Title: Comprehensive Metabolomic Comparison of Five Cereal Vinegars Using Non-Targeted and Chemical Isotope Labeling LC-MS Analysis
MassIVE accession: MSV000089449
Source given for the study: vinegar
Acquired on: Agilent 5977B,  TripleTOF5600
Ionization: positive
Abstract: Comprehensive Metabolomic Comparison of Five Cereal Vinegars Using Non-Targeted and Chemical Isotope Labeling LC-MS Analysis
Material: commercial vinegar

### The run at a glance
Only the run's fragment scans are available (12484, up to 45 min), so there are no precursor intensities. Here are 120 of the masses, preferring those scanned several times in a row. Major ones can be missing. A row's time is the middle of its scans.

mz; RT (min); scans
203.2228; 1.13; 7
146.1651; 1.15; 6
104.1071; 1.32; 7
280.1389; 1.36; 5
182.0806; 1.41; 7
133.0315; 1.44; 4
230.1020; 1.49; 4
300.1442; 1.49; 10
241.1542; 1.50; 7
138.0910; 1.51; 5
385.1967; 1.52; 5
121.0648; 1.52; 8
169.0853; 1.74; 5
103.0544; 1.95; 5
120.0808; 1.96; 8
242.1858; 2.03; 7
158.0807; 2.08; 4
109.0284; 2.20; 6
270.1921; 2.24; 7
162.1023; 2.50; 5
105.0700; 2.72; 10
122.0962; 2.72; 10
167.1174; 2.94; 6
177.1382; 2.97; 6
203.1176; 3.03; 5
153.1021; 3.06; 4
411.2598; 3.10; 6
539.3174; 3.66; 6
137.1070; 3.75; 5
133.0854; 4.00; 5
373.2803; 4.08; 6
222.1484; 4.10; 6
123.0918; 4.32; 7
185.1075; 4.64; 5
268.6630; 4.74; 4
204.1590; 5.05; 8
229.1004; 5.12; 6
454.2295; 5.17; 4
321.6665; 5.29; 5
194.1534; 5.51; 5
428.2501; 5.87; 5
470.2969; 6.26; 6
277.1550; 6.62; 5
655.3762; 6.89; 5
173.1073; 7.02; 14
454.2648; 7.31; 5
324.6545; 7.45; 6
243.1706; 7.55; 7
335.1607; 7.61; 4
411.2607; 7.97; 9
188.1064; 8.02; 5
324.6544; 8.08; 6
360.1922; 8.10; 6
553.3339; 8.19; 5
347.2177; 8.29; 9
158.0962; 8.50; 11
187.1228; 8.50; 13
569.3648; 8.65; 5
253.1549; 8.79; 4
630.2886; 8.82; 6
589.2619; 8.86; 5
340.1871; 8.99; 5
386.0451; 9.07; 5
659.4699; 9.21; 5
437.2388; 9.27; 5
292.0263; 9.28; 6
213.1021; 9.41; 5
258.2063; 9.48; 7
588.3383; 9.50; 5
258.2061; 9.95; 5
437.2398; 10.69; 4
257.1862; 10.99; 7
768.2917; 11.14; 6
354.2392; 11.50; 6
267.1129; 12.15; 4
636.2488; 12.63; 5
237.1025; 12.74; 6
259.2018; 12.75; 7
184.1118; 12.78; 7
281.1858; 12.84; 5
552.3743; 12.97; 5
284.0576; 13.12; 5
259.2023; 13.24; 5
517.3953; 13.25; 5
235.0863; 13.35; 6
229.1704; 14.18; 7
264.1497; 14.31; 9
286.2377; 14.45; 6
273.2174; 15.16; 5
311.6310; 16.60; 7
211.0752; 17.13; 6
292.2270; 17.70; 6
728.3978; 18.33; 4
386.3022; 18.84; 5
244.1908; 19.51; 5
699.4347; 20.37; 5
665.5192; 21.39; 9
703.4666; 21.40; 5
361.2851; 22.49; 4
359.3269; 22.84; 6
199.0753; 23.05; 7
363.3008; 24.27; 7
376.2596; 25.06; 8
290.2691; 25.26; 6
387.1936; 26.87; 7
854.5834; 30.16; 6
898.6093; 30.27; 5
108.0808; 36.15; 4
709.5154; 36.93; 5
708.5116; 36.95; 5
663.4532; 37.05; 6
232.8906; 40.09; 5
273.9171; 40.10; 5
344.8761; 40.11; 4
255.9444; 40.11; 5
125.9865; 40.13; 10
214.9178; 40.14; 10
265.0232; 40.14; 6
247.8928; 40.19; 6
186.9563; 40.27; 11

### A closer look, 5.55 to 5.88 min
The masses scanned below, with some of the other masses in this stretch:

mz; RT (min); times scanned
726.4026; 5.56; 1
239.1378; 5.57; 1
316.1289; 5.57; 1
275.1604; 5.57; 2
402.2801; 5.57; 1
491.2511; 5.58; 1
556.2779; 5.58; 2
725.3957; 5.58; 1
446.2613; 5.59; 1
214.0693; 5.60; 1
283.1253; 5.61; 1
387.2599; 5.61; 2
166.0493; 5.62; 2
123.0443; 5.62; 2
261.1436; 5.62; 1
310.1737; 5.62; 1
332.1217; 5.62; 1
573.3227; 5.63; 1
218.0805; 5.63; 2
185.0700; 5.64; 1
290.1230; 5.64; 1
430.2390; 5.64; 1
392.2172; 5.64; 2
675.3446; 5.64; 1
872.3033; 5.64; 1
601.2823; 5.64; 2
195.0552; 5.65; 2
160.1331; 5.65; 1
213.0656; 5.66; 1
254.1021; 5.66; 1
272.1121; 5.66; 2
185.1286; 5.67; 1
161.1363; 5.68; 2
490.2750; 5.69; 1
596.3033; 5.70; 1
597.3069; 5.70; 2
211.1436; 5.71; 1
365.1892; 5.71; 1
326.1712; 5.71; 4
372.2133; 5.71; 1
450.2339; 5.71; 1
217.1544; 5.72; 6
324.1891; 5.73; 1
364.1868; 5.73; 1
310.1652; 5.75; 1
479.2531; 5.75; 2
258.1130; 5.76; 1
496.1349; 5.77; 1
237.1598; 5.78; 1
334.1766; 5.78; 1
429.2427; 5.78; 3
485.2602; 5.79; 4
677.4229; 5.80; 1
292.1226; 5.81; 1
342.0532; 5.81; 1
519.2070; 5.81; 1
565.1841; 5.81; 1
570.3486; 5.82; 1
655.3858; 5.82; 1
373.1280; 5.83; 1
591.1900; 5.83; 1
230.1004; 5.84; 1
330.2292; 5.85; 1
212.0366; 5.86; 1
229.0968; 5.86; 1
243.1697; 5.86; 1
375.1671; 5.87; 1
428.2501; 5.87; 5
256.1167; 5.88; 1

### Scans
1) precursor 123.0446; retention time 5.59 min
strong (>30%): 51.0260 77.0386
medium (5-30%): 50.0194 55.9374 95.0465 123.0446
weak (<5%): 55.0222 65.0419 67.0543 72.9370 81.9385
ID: C7H6O2, seen as [M+H]+. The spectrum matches 4-hydroxybenzaldehyde, O=Cc1ccc(O)cc1 (MSI level 2). Isomers are not excluded.
Peak formulas, by exact mass:
- 123.0446 = precursor
- 77.0386 = C6H5+ phenyl
- 67.0543 = C5H7+ loss of C2O2

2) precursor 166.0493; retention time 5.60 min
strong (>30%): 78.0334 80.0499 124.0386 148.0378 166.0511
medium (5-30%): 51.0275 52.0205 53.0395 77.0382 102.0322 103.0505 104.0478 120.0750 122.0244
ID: Likely formula C8H7NO3 ([M+H]+, ion C8H8NO3+).
Peak formulas, by exact mass:
- 166.0511 = precursor
- 124.0386 = C6H6NO2+ loss of C2H2O
- 122.0244 = C6H4NO2+ loss of C2H4O
- 80.0499 = C5H6N+ loss of C3H2O3
- 78.0334 = C5H4N+ loss of C3H4O3
- 77.0382 = C6H5+ loss of C2H3NO3
- 53.0395 = C4H5+ loss of C4H3NO3
Possible structures for C8H7NO3 [M+H]+ (probability):
- 2-acetylpyridine-3-carboxylic acid, CC(=O)c1ncccc1C(=O)O: 0.10
- 6-acetylpyridine-3-carboxylic acid, CC(=O)c1ccc(C(=O)O)cn1: 0.04
- other: 0.86

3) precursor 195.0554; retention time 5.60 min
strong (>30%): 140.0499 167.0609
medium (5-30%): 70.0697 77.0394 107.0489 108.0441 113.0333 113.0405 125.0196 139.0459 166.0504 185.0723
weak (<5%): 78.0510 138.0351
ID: The ion is C12H7N2O+. Another ion of the same compound would help confirm this.
Peak formulas, by exact mass:
- 167.0609 = C11H7N2+ loss of CO
- 140.0499 = C10H6N+ loss of C2HNO

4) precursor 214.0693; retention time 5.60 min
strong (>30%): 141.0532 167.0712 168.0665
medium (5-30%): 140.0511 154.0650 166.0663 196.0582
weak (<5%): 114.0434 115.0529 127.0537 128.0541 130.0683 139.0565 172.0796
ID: Tentative composition C12H9N2O2+. What was isolated is the M+1 isotope of that ion.

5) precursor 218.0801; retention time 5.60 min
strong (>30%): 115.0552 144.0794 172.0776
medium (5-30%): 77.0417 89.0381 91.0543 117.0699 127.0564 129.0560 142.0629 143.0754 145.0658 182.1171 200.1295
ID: Precursor loses C2H2O3 to 144.0794. Small ions: 117.0699 C9H9+, 115.0552 C9H7+, 91.0543 C7H7+, 89.0381 C7H5+.

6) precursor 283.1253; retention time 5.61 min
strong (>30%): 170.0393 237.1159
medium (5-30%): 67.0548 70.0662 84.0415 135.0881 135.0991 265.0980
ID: Small ions: 70.0662 C4H8N+, 67.0548 C5H7+. Formula candidates: C17H16FN2O+ 0.13.

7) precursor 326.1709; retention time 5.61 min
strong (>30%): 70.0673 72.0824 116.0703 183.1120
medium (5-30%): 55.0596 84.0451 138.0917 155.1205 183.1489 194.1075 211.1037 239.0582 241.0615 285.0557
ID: Tentative composition C15H24N3O5+. A better scan would help confirm this.
Peak formulas, by exact mass:
- 183.1489 = C10H19N2O+ loss of C5H5NO4
- 183.1120 = C9H15N2O2+ loss of C6H9NO3
- 138.0917 = C8H12NO+ loss of C7H12N2O4
- 116.0703 = C5H10NO2+
- 84.0451 = C4H6NO+

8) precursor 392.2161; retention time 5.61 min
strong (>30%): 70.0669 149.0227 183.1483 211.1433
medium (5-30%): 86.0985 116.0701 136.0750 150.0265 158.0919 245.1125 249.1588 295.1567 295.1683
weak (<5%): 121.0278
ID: Likely formula C20H29N3O5 ([M+H]+, ion C20H30N3O5+).
Peak formulas, by exact mass:
- 295.1683 = C18H21N3O+•
- 249.1588 = C14H21N2O2+ loss of C6H9NO3
- 245.1125 = C10H17N2O5+ loss of C10H13N
- 211.1433 = C11H19N2O2+ loss of C9H11NO3
- 183.1483 = C10H19N2O+
- 158.0919 = C6H12N3O2+
- 149.0227 = C8H5O3+
- 136.0750 = C8H10NO+
- 121.0278 = C7H5O2+
- 116.0701 = C5H10NO2+
Possible structures for C20H29N3O5 [M+H]+ (probability):
- Pro-Ile-Tyr, CCC(C)C(NC(=O)C1CCCN1)C(=O)NC(Cc1ccc(O)cc1)C(=O)O: 0.25
- Pro-Leu-Tyr, CC(C)CC(NC(=O)C1CCCN1)C(=O)NC(Cc1ccc(O)cc1)C(=O)O: 0.06
- other: 0.69

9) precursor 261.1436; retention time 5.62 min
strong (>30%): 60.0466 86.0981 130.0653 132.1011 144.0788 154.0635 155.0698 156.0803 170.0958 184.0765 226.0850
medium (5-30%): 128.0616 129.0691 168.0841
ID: Precursor loses C5H7NO3 to 132.1011. Small ions: 156.0803 C11H10N+, 130.0653 C9H8N+.

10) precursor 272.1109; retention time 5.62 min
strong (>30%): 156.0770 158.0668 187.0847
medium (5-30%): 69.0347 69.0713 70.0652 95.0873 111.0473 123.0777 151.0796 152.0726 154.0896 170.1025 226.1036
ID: Small ions: 170.1025 C6H12N5O+, 70.0652 C4H8N+, 69.0347 C4H5O+.

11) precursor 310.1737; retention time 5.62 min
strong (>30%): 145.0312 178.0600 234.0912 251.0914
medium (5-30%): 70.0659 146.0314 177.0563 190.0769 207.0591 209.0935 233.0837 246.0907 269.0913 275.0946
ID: The ion is C13H25N3NaO4+. Another ion of the same compound would help confirm this. Some main peaks are unassigned, so the spectrum may be mixed.

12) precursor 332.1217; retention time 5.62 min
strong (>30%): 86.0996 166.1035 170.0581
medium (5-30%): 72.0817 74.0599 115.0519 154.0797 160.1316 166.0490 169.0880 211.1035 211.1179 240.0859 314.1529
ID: Small ions: 74.0599 C3H8NO+, 72.0817 C4H10N+.

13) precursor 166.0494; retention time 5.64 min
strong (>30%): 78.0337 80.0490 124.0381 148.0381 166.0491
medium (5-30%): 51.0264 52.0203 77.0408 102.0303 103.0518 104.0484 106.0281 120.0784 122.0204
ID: Tentative composition C8H8NO3+. The call may need more than this one scan.

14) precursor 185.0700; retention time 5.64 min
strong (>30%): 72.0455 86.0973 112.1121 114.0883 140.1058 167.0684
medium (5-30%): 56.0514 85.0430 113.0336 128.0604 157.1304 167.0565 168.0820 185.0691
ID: Small ions: 72.0455 C3H6NO+.

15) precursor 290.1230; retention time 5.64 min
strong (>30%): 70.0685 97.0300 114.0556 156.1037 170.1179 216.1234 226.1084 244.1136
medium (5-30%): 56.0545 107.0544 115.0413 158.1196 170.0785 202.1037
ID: Tentative composition C12H20NO7+.

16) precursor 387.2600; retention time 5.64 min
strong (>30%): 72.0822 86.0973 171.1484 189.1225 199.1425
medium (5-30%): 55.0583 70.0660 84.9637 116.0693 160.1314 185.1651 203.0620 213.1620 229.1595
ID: Likely formula C18H34N4O5 ([M+H]+, ion C18H35N4O5+).
Peak formulas, by exact mass:
- 229.1595 = C16H21O+
- 189.1225 = C8H17N2O3+ loss of C10H18N2O2
- 185.1651 = C10H21N2O+
- 171.1484 = C9H19N2O+
- 86.0973 = C5H12N+
- 70.0660 = C4H8N+

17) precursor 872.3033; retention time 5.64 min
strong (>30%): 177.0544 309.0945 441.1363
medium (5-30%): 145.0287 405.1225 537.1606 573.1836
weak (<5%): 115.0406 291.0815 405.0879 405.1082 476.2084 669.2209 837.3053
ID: The ion is C35H54NO24+.

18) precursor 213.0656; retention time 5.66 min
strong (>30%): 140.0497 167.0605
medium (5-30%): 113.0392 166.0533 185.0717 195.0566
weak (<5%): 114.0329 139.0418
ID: Likely formula C12H8N2O2 ([M+H]+, ion C12H9N2O2+).
Peak formulas, by exact mass:
- 195.0566 = C12H7N2O+ loss of H2O
- 185.0717 = C11H9N2O+ loss of CO
- 167.0605 = C11H7N2+ loss of CH2O2
- 140.0497 = C10H6N+ loss of C2H3NO2
- 113.0392 = C9H5+ loss of C3H4N2O2

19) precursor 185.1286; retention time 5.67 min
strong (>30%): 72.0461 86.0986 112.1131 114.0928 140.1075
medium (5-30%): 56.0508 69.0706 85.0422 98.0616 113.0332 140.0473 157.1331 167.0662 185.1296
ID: The ion is C9H17N2O2+. A better scan would help confirm this. Some main peaks are unassigned, so the spectrum may be mixed.

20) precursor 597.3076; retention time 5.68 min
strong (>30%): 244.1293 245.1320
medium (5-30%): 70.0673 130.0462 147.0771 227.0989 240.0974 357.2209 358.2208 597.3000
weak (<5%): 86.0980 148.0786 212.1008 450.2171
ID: Likely formula C26H41N7O9 ([M+H]+, ion C26H42N7O9+). What was isolated is the M+1 isotope of that ion.

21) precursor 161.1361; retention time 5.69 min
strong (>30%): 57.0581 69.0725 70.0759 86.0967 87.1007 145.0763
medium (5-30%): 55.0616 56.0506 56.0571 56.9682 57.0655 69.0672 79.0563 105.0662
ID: The ion is C8H18NO2+. What was isolated is the M+1 isotope of that ion.

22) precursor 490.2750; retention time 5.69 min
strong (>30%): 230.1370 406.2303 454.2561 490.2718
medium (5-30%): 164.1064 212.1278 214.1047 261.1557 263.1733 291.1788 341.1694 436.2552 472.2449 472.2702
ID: Precursor loses 2 H2O to 454.2561. Formula candidates: C22H40N3O9+ 0.10.

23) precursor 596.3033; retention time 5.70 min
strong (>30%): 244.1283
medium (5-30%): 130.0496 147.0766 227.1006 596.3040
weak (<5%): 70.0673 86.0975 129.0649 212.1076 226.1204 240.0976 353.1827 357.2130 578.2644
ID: Likely formula C26H41N7O9 ([M+H]+, ion C26H42N7O9+).
Peak formulas, by exact mass:
- 596.3040 = precursor
- 244.1283 = C10H18N3O4+
- 147.0766 = C5H11N2O3+
- 130.0496 = C5H8NO3+

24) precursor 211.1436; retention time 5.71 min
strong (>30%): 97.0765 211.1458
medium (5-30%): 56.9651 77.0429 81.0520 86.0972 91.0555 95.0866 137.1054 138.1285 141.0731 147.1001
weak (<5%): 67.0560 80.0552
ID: Tentative composition C11H19N2O2+. Possibly formed in the source.

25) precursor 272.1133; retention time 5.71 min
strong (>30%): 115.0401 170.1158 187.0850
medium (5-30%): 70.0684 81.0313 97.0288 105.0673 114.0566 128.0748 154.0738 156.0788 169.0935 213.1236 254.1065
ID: Tentative composition C12H18NO6+. Another ion of the same compound would help confirm this.

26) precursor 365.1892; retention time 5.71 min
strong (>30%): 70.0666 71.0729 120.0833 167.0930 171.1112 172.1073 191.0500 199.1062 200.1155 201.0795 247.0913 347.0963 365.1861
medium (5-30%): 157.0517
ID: The ion is C18H26N3O5+. What was isolated is the M+1 isotope of that ion.

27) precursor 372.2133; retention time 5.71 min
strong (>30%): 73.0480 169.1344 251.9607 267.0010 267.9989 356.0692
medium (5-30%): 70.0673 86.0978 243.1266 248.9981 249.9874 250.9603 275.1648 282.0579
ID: Precursor loses C8H13NO5 to 169.1344. Small ions: 169.1344 C9H17N2O+.

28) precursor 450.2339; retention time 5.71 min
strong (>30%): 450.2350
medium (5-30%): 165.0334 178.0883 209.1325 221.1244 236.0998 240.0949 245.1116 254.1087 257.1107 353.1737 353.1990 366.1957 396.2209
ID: Likely formula C19H33N5O6 ([M+Na]+, ion C19H33N5NaO6+). Likely class: Carboxylic acids and derivatives. Another ion of the same compound would help confirm this.
Peak formulas, by exact mass:
- 450.2350 = precursor
- 396.2209 = C16H31N5NaO5+ loss of C3H2O
- 257.1107 = C9H18N2NaO5+ loss of C10H15N3O
- 254.1087 = C6H16N5O6+ loss of C13H17Na
- 209.1325 = C16H17+

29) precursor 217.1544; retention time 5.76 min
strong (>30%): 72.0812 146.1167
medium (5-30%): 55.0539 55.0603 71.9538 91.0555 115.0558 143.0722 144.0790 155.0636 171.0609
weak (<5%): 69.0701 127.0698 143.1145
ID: Likely formula C10H20N2O3 ([M+H]+, ion C10H21N2O3+).
Peak formulas, by exact mass:
- 146.1167 = C7H16NO2+ loss of C3H5NO
- 91.0555 = C7H7+
- 72.0812 = C4H10N+ loss of C6H11NO3
- 69.0701 = C5H9+ loss of C5H12N2O3
- 55.0539 = C4H7+ loss of C6H14N2O3
Possible structures for C10H20N2O3 [M+H]+ (probability):
- CCOC(=O)C(NC(=O)C(C)N)C(C)C (in silico): 0.14
- other: 0.86

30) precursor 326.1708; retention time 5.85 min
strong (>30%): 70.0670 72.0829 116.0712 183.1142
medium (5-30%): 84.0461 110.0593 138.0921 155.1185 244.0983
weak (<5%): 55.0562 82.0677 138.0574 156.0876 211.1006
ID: Likely formula C15H23N3O5 ([M+H]+, ion C15H24N3O5+). Likely class: Carboxylic acids and derivatives.
Peak formulas, by exact mass:
- 244.0983 = C14H14NO3+
- 183.1142 = C9H15N2O2+ loss of C6H9NO3
- 155.1185 = C8H15N2O+ loss of C7H9NO4
- 138.0921 = C8H12NO+ loss of C7H12N2O4
- 116.0712 = C5H10NO2+
- 110.0593 = C6H8NO+
Possible structures (probability):
- CC(C)C(NC(=O)C1CCC(=O)N1)C(=O)N1CCCC1C(=O)O as [M+H]+ (in silico): 0.17
- Glu-Val-Pro, CC(C)C(NC(=O)C(N)CCC(=O)O)C(=O)N1CCCC1C(=O)O as [M+H-H2O]+: 0.08
- other: 0.75

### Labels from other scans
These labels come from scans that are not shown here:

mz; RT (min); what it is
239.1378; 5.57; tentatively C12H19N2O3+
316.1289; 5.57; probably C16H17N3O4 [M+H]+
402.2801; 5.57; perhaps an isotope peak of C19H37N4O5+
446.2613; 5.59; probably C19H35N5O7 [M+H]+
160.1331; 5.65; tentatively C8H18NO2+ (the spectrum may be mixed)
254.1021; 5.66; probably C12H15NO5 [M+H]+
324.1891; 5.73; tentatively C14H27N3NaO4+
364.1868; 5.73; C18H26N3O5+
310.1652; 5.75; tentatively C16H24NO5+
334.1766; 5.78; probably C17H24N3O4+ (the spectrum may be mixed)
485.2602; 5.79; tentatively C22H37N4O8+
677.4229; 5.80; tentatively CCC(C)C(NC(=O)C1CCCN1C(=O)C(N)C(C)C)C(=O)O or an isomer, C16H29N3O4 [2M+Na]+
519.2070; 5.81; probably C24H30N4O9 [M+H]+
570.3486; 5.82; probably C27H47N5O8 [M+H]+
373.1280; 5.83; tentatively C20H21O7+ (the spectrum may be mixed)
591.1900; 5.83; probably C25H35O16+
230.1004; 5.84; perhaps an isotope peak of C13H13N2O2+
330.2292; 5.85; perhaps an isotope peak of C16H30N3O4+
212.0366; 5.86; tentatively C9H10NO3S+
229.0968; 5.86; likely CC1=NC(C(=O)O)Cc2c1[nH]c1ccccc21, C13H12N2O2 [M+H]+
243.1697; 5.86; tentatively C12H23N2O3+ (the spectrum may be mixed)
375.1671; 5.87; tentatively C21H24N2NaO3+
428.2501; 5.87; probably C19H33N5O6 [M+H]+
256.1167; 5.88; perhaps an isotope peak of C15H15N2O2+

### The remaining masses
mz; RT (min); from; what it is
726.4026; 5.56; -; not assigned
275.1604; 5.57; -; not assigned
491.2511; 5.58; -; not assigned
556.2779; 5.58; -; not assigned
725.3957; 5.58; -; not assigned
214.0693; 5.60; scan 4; perhaps an isotope peak of C12H9N2O2+
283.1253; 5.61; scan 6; not assigned
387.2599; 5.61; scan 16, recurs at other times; probably C18H34N4O5 [M+H]+ (perhaps background, or a peak's tail)
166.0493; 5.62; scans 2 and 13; probably C8H7NO3 [M+H]+
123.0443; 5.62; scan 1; putatively 4-hydroxybenzaldehyde, C7H6O2 [M+H]+
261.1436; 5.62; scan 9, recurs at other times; not assigned (perhaps background, or a peak's tail)
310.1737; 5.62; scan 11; probably C13H25N3NaO4+ (the spectrum may be mixed)
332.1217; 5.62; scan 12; not assigned
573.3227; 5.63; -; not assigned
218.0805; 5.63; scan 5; not assigned
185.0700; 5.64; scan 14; not assigned
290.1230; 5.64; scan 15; tentatively C12H20NO7+
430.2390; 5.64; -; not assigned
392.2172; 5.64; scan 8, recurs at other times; probably C20H29N3O5 [M+H]+ (perhaps background, or a peak's tail)
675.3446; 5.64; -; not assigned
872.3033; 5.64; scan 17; probably C35H54NO24+
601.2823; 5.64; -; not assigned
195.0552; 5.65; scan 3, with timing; probably [M+H-H2O]+ of the molecule that gives 213.0656 (C12H8N2O2)
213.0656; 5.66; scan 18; probably C12H8N2O2 [M+H]+
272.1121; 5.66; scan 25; tentatively C12H18NO6+
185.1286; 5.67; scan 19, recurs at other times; probably C9H17N2O2+ (the spectrum may be mixed) (perhaps background, or a peak's tail)
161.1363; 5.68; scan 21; perhaps an isotope peak of C8H18NO2+
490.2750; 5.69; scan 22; not assigned
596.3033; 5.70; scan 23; probably C26H41N7O9 [M+H]+
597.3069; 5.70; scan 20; perhaps an isotope peak of C26H42N7O9+
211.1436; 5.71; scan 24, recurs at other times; tentatively C11H19N2O2+ (perhaps background, or a peak's tail)
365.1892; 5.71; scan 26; perhaps an isotope peak of C18H26N3O5+
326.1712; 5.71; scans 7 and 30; probably C15H23N3O5 [M+H]+
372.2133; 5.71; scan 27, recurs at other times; not assigned (perhaps background, or a peak's tail)
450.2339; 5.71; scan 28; probably C19H33N5O6 [M+Na]+
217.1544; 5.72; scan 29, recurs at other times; probably C10H20N2O3 [M+H]+ (perhaps background, or a peak's tail)
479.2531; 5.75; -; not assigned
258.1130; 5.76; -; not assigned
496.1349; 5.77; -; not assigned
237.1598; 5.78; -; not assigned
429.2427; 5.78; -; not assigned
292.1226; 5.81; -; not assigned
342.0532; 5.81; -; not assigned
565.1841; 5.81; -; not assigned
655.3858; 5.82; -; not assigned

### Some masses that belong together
- At 5.66 min, 2 masses probably come from one molecule, C12H8N2O2: 213.0656 [M+H]+ and 195.0552 [M+H-H2O]+.